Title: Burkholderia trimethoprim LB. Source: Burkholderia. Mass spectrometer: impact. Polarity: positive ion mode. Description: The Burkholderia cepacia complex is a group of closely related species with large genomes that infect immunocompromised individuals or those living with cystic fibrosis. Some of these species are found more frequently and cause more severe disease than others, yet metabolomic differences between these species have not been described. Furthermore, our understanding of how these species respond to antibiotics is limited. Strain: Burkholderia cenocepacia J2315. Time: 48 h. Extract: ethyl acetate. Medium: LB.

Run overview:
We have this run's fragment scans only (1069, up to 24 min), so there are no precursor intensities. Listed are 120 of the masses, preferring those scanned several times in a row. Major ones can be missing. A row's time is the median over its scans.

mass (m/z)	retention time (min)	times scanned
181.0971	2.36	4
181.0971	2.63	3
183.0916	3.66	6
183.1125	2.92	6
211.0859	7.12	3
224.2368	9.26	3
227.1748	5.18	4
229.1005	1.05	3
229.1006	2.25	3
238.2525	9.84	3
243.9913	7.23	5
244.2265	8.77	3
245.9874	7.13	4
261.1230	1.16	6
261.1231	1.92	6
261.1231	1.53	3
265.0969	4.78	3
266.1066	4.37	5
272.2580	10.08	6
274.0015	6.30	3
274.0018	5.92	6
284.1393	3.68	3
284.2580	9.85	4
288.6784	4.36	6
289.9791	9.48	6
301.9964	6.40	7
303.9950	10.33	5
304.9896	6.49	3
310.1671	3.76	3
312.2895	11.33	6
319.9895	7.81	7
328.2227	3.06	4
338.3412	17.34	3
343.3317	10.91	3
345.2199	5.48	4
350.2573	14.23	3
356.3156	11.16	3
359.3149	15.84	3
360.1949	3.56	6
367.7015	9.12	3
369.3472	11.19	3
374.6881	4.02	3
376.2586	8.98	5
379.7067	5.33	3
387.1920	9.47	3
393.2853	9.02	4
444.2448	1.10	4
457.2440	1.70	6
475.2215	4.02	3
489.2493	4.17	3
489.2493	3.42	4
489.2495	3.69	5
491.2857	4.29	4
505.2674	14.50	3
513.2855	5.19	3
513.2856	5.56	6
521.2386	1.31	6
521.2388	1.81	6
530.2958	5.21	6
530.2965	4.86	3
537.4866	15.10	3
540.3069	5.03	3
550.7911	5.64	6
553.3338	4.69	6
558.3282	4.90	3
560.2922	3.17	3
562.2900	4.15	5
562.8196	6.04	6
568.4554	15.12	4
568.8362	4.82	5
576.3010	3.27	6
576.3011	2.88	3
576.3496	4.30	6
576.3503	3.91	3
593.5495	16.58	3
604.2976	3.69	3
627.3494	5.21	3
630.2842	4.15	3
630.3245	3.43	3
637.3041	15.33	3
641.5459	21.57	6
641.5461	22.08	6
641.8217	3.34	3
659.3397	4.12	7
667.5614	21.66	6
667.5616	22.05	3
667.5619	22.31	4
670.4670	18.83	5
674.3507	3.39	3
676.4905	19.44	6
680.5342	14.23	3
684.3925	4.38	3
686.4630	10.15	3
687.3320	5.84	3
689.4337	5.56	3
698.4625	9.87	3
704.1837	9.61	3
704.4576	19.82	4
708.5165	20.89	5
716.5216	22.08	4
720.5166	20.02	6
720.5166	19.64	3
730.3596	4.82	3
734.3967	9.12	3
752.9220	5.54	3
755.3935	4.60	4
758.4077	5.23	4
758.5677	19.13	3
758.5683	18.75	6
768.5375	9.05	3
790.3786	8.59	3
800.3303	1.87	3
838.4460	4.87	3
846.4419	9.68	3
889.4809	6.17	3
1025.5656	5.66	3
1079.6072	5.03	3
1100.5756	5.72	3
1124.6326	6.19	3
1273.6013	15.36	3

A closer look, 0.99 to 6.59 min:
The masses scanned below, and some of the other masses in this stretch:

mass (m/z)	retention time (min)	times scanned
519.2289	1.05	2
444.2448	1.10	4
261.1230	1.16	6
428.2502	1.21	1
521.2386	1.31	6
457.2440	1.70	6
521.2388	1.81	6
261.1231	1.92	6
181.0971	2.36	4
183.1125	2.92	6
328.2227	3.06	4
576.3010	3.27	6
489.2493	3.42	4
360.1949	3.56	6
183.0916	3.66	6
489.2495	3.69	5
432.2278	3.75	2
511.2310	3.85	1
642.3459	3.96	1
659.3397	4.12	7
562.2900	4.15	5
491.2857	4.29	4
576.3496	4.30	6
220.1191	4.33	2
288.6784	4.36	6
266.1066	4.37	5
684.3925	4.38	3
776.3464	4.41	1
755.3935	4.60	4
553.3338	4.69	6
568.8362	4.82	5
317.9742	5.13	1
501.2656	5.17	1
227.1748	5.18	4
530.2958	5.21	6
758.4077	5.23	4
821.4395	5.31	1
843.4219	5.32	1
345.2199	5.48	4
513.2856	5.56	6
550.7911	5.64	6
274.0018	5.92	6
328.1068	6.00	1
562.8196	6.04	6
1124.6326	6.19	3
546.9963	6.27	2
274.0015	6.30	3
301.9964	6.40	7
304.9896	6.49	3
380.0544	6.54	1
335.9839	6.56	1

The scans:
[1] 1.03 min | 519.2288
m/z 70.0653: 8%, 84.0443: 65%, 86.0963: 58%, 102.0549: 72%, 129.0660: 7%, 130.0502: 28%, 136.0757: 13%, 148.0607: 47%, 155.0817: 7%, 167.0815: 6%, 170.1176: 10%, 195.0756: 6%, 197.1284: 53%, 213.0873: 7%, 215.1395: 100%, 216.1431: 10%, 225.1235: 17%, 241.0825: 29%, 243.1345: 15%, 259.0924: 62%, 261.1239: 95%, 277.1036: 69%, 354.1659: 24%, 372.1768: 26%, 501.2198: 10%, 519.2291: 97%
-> C21H35N4O11+; most likely C21H34N4O11 as [M+H]+. No structure assigned.
Candidates for C21H34N4O11 [M+H]+, with the chance of each:
CC(C)CC(NC(=O)C(N)CCC(=O)O)C(=O)NC(CCC(=O)O)C(=O)NC(CCC(=O)O)C(=O)O (in silico) (0.07)
CCC(C)C(NC(=O)C(N)CCC(=O)O)C(=O)NC(CCC(=O)O)C(=O)NC(CCC(=O)O)C(=O)O (in silico) (0.05)
not listed (0.88)
Fragment ions:
519.2291 precursor
501.2198 C21H33N4O10+
372.1768 C16H26N3O7+
354.1659 C16H24N3O6+
277.1036 C10H17N2O7+
261.1239 C14H17N2O3+
259.0924 C10H15N2O6+
243.1345 C11H19N2O4+
241.0825 C10H13N2O5+
225.1235 C11H17N2O3+
215.1395 C10H19N2O3+
213.0873 C9H13N2O4+
197.1284 C10H17N2O2+
195.0756 C9H11N2O3+
170.1176 C9H16NO2+
167.0815 C8H11N2O2+
155.0817 C7H11N2O2+
148.0607 C5H10NO4+
136.0757 C8H10NO+
130.0502 C5H8NO3+
129.0660 C5H9N2O2+
102.0549 C4H8NO2+
86.0963 C5H12N+
84.0443 C4H6NO+
70.0653 C4H8N+

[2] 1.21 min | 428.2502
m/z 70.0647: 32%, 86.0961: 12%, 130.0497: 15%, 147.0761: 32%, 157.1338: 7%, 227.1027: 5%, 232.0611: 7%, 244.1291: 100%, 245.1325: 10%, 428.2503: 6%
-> C19H34N5O6+; most likely C19H33N5O6 as [M+H]+. No structure assigned.
Candidates for C19H33N5O6 [M+H]+, with the chance of each:
CCC(C)C(NC(=O)C(C)N)C(=O)N1CCCC1C(=O)NC(CCC(N)=O)C(=O)O (in silico) (0.10)
CC(C)CC(NC(=O)C(C)N)C(=O)N1CCCC1C(=O)NC(CCC(N)=O)C(=O)O (in silico) (0.07)
not listed (0.83)
Fragment ions:
428.2503 precursor
244.1291 C10H18N3O4+
227.1027 C10H15N2O4+
157.1338 C8H17N2O+
147.0761 C5H11N2O3+
130.0497 C5H8NO3+
86.0961 C5H12N+
70.0647 C4H8N+

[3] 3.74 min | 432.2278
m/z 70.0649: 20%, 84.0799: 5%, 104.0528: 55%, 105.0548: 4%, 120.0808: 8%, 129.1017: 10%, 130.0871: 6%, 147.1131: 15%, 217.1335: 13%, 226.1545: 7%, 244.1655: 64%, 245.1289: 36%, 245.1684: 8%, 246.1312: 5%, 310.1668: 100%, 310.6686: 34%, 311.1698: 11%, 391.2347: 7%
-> Low-mass fragments fit 147.1131 C6H15N2O2+, 129.1017 C6H13N2O+, 120.0808 C8H10N+, 70.0649 C4H8N+. Commonly read as 70.0649 (proline immonium), though other structures fit.

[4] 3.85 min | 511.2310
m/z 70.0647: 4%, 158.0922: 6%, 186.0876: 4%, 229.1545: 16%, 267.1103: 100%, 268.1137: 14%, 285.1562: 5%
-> Composition C28H32N4NaO4+; not identified further.
Fragment ions:
267.1103 C14H16N2NaO2+
229.1545 C11H21N2O3+
158.0922 C6H12N3O2+
70.0647 C4H8N+

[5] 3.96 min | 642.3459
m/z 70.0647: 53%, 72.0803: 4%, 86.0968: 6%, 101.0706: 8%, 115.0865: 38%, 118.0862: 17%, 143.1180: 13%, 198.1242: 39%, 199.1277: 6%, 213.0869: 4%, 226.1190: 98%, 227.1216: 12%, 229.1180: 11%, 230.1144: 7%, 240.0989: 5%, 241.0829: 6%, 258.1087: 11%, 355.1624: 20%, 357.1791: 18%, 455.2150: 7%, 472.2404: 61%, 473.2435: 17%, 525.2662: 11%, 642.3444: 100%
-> C28H48N7O10+; most likely C28H47N7O10 as [M+H]+. No structure assigned.
Fragment ions:
642.3444 precursor
525.2662 C23H37N6O8+
472.2404 C20H34N5O8+
355.1624 C17H25NO7+•
241.0829 C11H9N6O+
240.0989 C11H10N7+
230.1144 C10H12N7+
229.1180 C10H17N2O4+
226.1190 C10H16N3O3+
213.0869 C9H13N2O4+
198.1242 C9H16N3O2+
143.1180 C7H15N2O+
118.0862 C5H12NO2+
115.0865 C5H11N2O+
101.0706 C4H9N2O+
86.0968 C5H12N+
72.0803 C4H10N+
70.0647 C4H8N+

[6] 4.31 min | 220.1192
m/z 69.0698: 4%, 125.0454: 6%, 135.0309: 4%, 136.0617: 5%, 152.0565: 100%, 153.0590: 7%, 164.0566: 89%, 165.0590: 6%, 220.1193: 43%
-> C10H14N5O+; most likely C10H13N5O as [M+H]+. No structure assigned.
Candidates for C10H13N5O [M+H]+, with the chance of each:
8-oxo-isopentenyladenine, CC(C)=CCNc1ncnc2[nH]c(=O)[nH]c12 (0.42)
6-(3-methylbut-2-enylimino)-3,5-dihydropurin-2-one, CC(C)=CCN=C1NC(=O)NC2=NC=NC21 (0.18)
not listed (0.40)
Fragment ions:
220.1193 precursor
164.0566 C6H6N5O+
152.0565 C5H6N5O+
136.0617 C5H6N5+
125.0454 C4H5N4O+

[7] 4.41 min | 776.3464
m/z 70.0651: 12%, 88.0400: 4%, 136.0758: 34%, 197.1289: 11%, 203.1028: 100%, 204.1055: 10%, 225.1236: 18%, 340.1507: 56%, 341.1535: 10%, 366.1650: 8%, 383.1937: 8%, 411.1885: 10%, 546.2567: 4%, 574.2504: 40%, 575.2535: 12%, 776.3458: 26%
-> C35H50N7O13+; most likely C35H49N7O13 as [M+H]+. No structure assigned.
Candidates for C35H49N7O13 [M+H]+, with the chance of each:
CC(C)CC(NC(=O)C1CCC(=O)N1)C(=O)NC(CC(=O)O)C(=O)NC(C)C(=O)NC(Cc1ccc(O)cc1)C(=O)N1CCCC1C(=O)NC(CO)C(=O)O (in silico) (0.15)
not listed (0.85)
Fragment ions:
776.3458 precursor
366.1650 C17H24N3O6+
225.1236 C11H17N2O3+
197.1289 C10H17N2O2+
136.0758 C8H10NO+
88.0400 C3H6NO2+
70.0651 C4H8N+

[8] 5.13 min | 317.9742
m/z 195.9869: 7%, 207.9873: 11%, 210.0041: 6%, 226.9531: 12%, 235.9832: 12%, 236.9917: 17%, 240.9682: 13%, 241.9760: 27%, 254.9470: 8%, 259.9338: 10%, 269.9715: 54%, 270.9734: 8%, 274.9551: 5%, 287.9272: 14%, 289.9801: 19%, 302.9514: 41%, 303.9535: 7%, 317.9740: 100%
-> Reads as inorganic or metal-containing ion.

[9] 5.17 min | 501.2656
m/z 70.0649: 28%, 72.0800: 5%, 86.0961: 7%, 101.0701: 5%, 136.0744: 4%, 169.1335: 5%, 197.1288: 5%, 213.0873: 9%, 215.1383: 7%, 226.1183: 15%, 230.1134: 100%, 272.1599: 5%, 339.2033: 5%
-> C21H37N6O8+; most likely C21H36N6O8 as [M+H]+. No structure assigned.
Fragment ions:
272.1599 C12H22N3O4+
230.1134 C9H16N3O4+
226.1183 C10H16N3O3+
215.1383 C10H19N2O3+
197.1288 C10H17N2O2+
169.1335 C9H17N2O+
101.0701 C4H9N2O+
86.0961 C5H12N+
72.0800 C4H10N+
70.0649 C4H8N+

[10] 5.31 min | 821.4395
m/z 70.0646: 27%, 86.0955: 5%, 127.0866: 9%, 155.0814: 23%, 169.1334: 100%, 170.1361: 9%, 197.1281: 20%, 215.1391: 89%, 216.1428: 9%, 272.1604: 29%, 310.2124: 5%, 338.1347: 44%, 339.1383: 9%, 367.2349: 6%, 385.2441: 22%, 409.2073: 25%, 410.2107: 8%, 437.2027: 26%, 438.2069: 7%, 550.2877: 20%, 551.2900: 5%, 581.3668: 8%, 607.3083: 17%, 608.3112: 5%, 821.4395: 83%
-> C38H61N8O12+; most likely C38H60N8O12 as [M+H]+. No structure assigned.
Candidates for C38H60N8O12 [M+H]+, with the chance of each:
CC(C)CC(NC(=O)C(NC(=O)C1CCCN1C(=O)C(CCC(=O)O)NC(=O)C1CCC(=O)N1)C(C)C)C(=O)NCC(=O)N1CCCC1C(=O)NC(C(=O)O)C(C)C (in silico) (0.20)
not listed (0.80)
Fragment ions:
821.4395 precursor
310.2124 C16H28N3O3+
272.1604 C12H22N3O4+
215.1391 C10H19N2O3+
197.1281 C10H17N2O2+
169.1334 C9H17N2O+
155.0814 C7H11N2O2+
127.0866 C6H11N2O+
86.0955 C5H12N+
70.0646 C4H8N+

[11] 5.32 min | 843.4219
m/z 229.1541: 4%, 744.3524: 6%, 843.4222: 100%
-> Elutes with scan 10, and the two masses fit one molecule, C38H60N8O12, as [M+H]+ there and [M+Na]+ here. The ion is then C38H60N8NaO12+.
Fragment ions:
843.4222 precursor
744.3524 C33H51N7NaO11+
229.1541 C11H21N2O3+

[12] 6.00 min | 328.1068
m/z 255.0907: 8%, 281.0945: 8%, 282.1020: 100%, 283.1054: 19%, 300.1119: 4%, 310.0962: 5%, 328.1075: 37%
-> C20H14N3O2+; most likely C20H13N3O2 as [M+H]+. No structure assigned.
Candidates for C20H13N3O2 [M+H]+, with the chance of each:
1-(1H-indol-3-yl)-9H-pyrido[3,4-b]indole-3-carboxylic acid, O=C(O)c1cc2c([nH]c3ccccc32)c(-c2c[nH]c3ccccc23)n1 (0.32)
Bisindolylmaleimide, O=C1N=C(O)C(c2c[nH]c3ccccc23)=C1c1c[nH]c2ccccc12 (0.07)
5,8-diphenylpyrido[3,4-d]pyridazine-7-carboxylic acid, O=C(O)c1nc(-c2ccccc2)c2cnncc2c1-c1ccccc1 (0.05)
O=C1NC(O)c2c1c1c3ccccc3[nH]c1c1[nH]c3ccccc3c21 (0.03)
not listed (0.53)
Fragment ions:
328.1075 precursor
310.0962 C20H12N3O+
282.1020 C19H12N3+
255.0907 C18H11N2+

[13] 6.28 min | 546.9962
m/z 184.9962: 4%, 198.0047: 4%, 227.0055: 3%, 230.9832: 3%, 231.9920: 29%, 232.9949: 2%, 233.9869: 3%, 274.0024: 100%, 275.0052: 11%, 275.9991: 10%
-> Possibly a dimer of the ion at 274.0024. Formula candidates: C12H18N2NaO17P2+, score 0.10.

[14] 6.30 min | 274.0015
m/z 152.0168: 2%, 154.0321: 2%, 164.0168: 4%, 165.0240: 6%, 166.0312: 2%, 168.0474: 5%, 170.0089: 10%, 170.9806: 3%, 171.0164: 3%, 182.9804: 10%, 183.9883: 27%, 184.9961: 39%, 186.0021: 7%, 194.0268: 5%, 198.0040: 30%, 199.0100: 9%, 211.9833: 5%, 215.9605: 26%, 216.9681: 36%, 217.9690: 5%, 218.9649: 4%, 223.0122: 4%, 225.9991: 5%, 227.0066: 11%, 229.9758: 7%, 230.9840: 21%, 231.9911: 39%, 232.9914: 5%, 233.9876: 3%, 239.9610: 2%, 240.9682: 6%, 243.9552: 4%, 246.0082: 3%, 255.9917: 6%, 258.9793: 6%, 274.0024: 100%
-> [M+H]+ of C10H11NO2S3. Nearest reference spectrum 7-hydroxy-5,8-bis(methylsulanyl)-4H-1,4-benzothiazin-3-one, CSc1cc(O)c(SC)c2c1NC(=O)CS2; the fit is partial, so an isomer is as likely.
Fragment ions:
274.0024 precursor
258.9793 C9H9NO2S3+•
255.9917 C10H10NOS3+
246.0082 C9H12NOS3+
240.9682 C9H7NOS3+•
239.9610 C9H6NOS3+
231.9911 C8H10NOS3+
230.9840 C8H9NOS3+•
229.9758 C8H8NOS3+
227.0066 C9H9NO2S2+•
225.9991 C9H8NO2S2+
216.9681 C7H7NOS3+•
215.9605 C7H6NOS3+
211.9833 C8H6NO2S2+
198.0040 C8H8NOS2+
194.0268 C9H8NO2S+
184.9961 C7H7NOS2+•
183.9883 C7H6NOS2+
182.9804 C7H5NOS2+•
170.0089 C7H8NS2+
168.0474 C8H10NOS+
165.0240 C8H7NOS+•
164.0168 C8H6NOS+

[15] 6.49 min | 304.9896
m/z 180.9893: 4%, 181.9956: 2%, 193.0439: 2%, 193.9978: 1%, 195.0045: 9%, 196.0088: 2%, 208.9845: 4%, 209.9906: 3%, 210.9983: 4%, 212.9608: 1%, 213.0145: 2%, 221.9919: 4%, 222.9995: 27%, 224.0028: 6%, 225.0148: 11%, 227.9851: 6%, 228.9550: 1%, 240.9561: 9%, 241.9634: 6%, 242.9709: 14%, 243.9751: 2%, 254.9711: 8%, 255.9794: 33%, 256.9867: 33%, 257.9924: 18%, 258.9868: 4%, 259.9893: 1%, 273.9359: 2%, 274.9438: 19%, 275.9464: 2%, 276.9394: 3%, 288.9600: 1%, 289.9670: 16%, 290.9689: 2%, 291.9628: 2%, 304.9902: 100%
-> Reads as inorganic or metal-containing ion.

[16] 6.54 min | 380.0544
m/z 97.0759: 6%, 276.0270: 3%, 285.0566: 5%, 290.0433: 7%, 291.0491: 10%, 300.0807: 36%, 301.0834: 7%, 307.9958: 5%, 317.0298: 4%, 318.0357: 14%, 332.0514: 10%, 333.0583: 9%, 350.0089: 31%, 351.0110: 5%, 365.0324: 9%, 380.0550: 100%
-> Likely iron adduct ion: FeC16H20O7+.

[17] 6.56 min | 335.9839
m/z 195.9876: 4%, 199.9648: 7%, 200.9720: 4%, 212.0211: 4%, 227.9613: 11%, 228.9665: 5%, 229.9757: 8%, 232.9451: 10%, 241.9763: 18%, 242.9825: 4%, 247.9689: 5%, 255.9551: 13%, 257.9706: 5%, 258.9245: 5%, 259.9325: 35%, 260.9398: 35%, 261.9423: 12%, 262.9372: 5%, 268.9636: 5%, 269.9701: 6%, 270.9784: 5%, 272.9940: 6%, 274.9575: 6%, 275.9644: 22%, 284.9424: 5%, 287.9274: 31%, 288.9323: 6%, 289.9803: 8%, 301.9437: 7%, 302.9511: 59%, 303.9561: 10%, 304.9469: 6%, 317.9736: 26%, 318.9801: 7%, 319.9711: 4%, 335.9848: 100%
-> Reads as inorganic or metal-containing ion.

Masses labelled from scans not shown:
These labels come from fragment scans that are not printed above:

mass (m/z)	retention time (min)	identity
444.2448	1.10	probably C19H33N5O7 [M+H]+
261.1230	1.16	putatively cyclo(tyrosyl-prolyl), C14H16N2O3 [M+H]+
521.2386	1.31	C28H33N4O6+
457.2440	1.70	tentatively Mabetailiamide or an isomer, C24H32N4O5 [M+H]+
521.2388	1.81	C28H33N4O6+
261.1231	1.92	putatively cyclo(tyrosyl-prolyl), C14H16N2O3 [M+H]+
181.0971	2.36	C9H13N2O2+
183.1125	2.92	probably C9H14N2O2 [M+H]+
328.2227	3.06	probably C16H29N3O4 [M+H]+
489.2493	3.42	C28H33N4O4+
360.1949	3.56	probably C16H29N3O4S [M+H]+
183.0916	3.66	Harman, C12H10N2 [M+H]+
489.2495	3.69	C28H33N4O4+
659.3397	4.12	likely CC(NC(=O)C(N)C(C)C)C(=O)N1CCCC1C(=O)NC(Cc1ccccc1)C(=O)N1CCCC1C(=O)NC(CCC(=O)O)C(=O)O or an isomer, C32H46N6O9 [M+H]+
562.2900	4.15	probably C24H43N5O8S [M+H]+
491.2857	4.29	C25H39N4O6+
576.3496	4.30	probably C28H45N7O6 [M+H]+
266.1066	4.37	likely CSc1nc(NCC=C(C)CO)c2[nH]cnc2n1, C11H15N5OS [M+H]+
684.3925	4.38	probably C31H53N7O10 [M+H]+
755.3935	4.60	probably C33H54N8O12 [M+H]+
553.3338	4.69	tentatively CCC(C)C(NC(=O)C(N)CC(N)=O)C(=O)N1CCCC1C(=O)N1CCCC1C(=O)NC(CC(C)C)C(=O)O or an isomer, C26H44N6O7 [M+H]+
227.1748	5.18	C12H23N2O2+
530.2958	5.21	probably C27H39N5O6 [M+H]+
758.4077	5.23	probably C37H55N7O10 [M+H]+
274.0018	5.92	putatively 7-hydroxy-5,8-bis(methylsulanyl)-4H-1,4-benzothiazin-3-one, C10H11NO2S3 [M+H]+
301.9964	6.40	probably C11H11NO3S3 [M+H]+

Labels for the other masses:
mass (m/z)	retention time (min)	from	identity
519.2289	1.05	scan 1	probably C21H34N4O11 [M+H]+
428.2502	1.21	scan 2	probably C19H33N5O6 [M+H]+
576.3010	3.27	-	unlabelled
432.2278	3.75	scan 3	unlabelled
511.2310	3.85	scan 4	C28H32N4NaO4+
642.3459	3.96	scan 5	probably C28H47N7O10 [M+H]+
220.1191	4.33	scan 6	probably C10H13N5O [M+H]+
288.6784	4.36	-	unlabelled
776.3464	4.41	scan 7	probably C35H49N7O13 [M+H]+
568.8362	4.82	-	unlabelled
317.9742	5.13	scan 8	probably an inorganic or metal-containing ion
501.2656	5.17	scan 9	probably C21H36N6O8 [M+H]+
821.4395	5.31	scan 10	probably C38H60N8O12 [M+H]+
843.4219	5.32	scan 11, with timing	probably [M+Na]+ of the molecule that gives 821.4395 (C38H60N8O12)
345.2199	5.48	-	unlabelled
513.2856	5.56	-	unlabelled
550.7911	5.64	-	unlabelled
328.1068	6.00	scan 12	probably C20H13N3O2 [M+H]+
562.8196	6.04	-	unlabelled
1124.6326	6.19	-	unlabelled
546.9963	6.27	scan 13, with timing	probably [2M+H]+ of the molecule that gives 274.0015 (C10H11NO2S3)
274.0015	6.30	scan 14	tentatively 7-hydroxy-5,8-bis(methylsulanyl)-4H-1,4-benzothiazin-3-one or an isomer, C10H11NO2S3 [M+H]+
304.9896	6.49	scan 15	probably an inorganic or metal-containing ion
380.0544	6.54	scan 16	probably an iron adduct ion
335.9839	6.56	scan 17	probably an inorganic or metal-containing ion

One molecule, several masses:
- At 5.31 min, 2 masses probably come from one molecule, C38H60N8O12: 821.4395 [M+H]+ and 843.4219 [M+Na]+.
- At 6.30 min, 2 masses probably come from one molecule, tentatively 7-hydroxy-5,8-bis(methylsulanyl)-4H-1,4-benzothiazin-3-one or an isomer (C10H11NO2S3): 274.0015 [M+H]+ and 546.9963 [2M+H]+.